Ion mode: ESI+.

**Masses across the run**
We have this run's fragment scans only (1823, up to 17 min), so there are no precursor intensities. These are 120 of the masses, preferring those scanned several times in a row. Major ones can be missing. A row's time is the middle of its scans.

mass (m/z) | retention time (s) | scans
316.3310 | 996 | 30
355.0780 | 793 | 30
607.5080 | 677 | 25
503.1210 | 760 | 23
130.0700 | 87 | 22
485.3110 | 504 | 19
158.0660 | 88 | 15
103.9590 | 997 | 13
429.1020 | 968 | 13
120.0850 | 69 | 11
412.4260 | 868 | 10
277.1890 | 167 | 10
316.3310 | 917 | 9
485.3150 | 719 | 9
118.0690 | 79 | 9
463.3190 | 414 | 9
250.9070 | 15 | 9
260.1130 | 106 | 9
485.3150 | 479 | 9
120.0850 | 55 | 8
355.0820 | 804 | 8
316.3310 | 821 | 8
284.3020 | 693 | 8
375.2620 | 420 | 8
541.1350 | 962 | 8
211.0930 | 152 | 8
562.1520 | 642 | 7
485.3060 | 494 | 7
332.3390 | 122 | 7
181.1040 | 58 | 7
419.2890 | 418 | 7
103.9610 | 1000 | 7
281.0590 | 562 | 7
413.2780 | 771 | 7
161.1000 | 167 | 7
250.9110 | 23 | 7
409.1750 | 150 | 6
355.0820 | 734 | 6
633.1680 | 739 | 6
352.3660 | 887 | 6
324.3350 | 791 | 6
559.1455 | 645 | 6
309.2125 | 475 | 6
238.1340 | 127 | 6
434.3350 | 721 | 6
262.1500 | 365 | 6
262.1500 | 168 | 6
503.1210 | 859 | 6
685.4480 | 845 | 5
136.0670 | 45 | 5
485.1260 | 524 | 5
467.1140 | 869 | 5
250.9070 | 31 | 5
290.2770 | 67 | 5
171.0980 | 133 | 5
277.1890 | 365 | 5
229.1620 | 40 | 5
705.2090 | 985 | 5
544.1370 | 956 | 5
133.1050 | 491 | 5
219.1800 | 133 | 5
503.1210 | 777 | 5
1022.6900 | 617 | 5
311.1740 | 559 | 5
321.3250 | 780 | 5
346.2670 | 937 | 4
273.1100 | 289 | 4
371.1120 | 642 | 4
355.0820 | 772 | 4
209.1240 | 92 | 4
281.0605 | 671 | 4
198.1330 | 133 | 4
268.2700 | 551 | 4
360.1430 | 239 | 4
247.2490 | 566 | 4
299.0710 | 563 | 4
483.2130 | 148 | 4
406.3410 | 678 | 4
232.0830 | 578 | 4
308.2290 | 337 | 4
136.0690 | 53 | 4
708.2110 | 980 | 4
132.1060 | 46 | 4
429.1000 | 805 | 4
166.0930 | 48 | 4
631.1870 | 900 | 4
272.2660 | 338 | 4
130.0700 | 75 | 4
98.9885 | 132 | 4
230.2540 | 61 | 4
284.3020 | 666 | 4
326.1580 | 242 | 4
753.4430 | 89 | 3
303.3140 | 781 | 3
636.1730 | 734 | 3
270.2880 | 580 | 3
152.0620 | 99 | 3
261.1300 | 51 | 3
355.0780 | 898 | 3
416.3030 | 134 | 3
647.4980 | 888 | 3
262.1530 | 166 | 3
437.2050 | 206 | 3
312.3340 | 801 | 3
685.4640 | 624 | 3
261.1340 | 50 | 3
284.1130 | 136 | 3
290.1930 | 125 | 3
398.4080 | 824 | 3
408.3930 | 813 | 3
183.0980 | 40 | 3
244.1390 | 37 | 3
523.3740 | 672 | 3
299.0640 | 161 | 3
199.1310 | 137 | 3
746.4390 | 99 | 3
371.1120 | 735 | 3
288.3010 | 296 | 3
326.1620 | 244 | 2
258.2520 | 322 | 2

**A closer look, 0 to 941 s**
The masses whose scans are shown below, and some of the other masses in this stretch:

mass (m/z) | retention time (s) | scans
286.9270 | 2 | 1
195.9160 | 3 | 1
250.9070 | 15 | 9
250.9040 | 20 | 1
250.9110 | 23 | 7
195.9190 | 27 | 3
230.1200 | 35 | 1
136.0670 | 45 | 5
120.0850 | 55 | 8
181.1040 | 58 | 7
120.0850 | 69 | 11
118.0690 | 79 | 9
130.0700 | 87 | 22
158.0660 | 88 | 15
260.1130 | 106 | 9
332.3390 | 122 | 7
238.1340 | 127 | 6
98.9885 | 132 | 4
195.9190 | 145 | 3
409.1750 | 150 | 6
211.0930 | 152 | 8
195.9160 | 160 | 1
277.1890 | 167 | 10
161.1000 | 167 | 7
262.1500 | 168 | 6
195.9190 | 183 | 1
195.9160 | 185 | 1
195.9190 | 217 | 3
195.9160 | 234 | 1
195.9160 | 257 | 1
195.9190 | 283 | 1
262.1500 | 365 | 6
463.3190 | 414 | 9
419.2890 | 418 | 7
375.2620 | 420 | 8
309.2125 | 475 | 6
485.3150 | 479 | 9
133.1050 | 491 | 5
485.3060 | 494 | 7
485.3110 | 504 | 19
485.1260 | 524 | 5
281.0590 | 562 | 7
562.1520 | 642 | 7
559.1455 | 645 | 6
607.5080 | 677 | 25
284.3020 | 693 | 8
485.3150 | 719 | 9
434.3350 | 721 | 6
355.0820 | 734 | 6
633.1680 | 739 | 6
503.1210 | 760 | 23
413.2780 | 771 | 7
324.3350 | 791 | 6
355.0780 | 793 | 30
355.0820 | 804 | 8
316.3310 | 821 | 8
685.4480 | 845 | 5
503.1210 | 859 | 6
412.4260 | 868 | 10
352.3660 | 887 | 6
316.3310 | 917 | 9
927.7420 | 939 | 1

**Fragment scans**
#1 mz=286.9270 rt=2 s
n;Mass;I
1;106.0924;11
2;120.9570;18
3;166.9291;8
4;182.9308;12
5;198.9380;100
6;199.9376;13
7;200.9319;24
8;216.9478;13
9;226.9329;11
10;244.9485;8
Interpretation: Reads as inorganic or metal-containing ion. (p = 0.65)

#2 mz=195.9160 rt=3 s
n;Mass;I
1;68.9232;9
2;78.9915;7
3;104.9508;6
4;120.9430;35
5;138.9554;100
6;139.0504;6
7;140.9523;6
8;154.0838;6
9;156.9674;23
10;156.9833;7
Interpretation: Reads as inorganic or metal-containing ion. (p = 0.80)

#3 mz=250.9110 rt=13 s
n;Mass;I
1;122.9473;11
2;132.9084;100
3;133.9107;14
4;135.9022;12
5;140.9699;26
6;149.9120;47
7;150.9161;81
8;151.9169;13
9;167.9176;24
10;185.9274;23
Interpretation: Reads as inorganic or metal-containing ion. (p = 0.80)

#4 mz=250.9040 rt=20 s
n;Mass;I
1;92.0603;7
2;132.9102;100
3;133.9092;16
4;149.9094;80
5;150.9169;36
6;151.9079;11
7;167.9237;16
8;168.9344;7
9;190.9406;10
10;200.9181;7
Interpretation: Reads as inorganic or metal-containing ion. (p = 0.80)

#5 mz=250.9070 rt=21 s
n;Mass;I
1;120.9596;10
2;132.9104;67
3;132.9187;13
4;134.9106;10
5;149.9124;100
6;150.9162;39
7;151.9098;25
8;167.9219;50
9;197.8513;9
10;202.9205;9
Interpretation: Reads as inorganic or metal-containing ion. (p = 0.80)

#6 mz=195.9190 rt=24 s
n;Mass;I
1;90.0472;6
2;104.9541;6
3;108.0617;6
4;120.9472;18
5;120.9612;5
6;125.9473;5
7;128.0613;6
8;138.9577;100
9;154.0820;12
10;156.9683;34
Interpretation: Reads as inorganic or metal-containing ion. (p = 0.80)

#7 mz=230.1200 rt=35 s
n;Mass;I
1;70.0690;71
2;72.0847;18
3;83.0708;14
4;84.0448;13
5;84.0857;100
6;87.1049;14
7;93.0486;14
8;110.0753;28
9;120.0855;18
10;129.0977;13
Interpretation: Best ion formula, uncertain: C14H16NO2+. The call may need more than this one scan. Some main peaks are unassigned, so the spectrum may be mixed.

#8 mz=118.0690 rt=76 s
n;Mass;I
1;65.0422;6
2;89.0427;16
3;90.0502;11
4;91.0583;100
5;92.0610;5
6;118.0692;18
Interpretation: Best ion formula, uncertain: C5H12NS+. This scan alone may not settle the call. (p = 0.83).
Peak formulas, by exact mass: 118.0692 = C5H12NS+ precursor; 91.0583 = C4H11S+ (loss of HCN); 89.0427 = C4H9S+ (loss of CH3N)

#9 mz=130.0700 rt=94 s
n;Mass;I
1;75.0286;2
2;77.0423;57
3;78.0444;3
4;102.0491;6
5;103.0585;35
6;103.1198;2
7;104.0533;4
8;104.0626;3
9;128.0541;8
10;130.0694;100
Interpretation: Best ion formula, uncertain: C6H12NS+. This scan alone may not settle the call. (p = 0.64).
Peak formulas, by exact mass: 130.0694 = C6H12NS+ precursor; 104.0533 = C4H10NS+ (loss of C2H2); 103.0585 = C5H11S+ (loss of HCN); 77.0423 = C3H9S+ (loss of C3H3N)

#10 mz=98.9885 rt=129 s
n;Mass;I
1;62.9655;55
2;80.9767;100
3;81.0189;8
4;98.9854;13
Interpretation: Reads as inorganic or metal-containing ion. (p = 0.80)

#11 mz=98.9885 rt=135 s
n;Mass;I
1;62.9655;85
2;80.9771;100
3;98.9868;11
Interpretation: Reads as inorganic or metal-containing ion. This scan alone may not settle the call. (p = 0.78)

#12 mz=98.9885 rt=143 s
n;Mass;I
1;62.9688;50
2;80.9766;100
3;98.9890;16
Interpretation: Reads as inorganic or metal-containing ion. This scan alone may not settle the call. (p = 0.76)

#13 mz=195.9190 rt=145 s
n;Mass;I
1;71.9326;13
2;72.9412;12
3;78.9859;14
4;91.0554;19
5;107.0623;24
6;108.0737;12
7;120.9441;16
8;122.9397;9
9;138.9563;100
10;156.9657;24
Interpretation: Reads as inorganic or metal-containing ion. This scan alone may not settle the call. (p = 0.75)

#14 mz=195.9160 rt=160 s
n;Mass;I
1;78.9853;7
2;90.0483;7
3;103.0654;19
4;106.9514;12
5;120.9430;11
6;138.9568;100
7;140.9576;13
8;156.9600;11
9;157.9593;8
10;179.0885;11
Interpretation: Reads as inorganic or metal-containing ion. This scan alone may not settle the call. (p = 0.75)

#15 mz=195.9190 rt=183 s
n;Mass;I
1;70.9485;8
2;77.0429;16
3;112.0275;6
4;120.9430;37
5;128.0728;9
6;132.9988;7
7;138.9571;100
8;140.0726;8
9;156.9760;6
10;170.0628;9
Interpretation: Reads as inorganic or metal-containing ion. (p = 0.80)

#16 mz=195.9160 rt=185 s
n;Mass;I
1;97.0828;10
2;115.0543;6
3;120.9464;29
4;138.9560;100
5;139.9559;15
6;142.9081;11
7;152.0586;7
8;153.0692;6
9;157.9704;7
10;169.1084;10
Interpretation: Reads as inorganic or metal-containing ion. (p = 0.80)

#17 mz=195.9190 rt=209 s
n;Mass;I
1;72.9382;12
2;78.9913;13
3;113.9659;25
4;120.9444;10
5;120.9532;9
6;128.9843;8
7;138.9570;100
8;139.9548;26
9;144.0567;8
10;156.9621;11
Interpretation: Reads as inorganic or metal-containing ion. (p = 0.65)

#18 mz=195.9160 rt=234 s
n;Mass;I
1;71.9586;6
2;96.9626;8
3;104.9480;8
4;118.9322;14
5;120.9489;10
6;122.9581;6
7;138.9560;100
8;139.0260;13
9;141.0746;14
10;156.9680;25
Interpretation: Reads as inorganic or metal-containing ion. (p = 0.65)

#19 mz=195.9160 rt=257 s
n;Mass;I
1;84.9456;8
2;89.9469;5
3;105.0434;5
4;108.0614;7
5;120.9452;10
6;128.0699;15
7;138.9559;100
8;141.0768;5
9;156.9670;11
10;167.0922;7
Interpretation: Reads as inorganic or metal-containing ion. (p = 0.80)

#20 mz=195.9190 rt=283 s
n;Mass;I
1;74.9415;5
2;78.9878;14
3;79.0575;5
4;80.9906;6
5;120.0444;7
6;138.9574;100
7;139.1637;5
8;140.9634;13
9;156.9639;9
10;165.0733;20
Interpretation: Reads as inorganic or metal-containing ion. This scan alone may not settle the call. (p = 0.71)

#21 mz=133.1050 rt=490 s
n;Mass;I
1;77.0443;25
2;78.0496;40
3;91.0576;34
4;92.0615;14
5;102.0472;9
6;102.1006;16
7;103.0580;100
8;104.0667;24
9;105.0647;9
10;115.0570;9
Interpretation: The ion is C7H17S+. This scan alone may not settle the call. (p = 0.94).
Structure candidates for C7H16S [M+H]+, most likely first: 1-ethyl-1-methylthiolane, CCS1(C)CCCC1, p=0.19; 1,1-dimethylthiane, CS1(C)CCCCC1, p=0.03; other, p=0.78
Peak formulas, by exact mass: 103.0580 = C5H11S+ (loss of C2H6); 91.0576 = C4H11S+ (loss of C3H6)

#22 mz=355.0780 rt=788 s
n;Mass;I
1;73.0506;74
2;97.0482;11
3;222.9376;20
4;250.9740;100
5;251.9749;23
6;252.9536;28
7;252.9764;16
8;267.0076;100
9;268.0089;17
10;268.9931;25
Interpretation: Reads as inorganic or metal-containing ion. This scan alone may not settle the call. (p = 0.78)

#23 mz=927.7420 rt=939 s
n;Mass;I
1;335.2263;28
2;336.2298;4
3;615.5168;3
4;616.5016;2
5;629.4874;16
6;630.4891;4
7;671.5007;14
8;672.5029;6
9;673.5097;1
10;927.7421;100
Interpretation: Best ion formula, uncertain: C59H100NaO6+.

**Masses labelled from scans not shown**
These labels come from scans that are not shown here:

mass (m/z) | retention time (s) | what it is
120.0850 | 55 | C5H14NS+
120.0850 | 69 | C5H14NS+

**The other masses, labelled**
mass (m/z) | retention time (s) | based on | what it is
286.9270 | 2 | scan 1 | probably an inorganic or metal-containing ion
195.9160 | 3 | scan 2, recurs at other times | probably an inorganic or metal-containing ion (perhaps background, or a peak's tail)
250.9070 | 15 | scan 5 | probably an inorganic or metal-containing ion
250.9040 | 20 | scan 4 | probably an inorganic or metal-containing ion
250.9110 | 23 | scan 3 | probably an inorganic or metal-containing ion
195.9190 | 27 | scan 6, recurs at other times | probably an inorganic or metal-containing ion (perhaps background, or a peak's tail)
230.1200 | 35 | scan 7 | tentatively C14H16NO2+ (the spectrum may be mixed)
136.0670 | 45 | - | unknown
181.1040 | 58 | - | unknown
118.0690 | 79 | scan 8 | tentatively C5H12NS+
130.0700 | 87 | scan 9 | tentatively C6H12NS+
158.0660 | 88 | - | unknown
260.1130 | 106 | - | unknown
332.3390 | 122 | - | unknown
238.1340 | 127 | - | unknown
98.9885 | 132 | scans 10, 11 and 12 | probably an inorganic or metal-containing ion
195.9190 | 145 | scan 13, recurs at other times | probably an inorganic or metal-containing ion (perhaps background, or a peak's tail)
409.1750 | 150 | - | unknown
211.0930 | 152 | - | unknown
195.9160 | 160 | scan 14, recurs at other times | probably an inorganic or metal-containing ion (perhaps background, or a peak's tail)
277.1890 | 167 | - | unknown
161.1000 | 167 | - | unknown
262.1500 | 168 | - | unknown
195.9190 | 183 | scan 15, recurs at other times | probably an inorganic or metal-containing ion (perhaps background, or a peak's tail)
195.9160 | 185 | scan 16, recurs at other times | probably an inorganic or metal-containing ion (perhaps background, or a peak's tail)
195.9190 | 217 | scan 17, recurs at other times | probably an inorganic or metal-containing ion (perhaps background, or a peak's tail)
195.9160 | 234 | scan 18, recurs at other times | probably an inorganic or metal-containing ion (perhaps background, or a peak's tail)
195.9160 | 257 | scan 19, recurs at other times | probably an inorganic or metal-containing ion (perhaps background, or a peak's tail)
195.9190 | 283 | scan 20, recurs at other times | probably an inorganic or metal-containing ion (perhaps background, or a peak's tail)
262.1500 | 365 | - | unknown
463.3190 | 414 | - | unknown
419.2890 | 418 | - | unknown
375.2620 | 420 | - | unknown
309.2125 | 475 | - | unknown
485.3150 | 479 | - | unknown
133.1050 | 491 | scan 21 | probably C7H17S+
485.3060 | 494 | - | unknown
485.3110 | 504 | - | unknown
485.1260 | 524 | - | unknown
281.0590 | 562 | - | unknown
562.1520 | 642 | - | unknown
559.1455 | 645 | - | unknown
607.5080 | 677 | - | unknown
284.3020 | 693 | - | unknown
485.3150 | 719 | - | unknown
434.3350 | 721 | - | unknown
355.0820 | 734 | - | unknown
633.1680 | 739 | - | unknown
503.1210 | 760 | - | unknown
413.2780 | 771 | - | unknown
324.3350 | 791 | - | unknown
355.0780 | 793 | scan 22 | probably an inorganic or metal-containing ion
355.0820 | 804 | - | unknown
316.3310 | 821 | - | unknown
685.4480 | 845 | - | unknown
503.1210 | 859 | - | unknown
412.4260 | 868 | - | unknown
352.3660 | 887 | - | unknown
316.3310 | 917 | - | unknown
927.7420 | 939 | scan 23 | tentatively C59H100NaO6+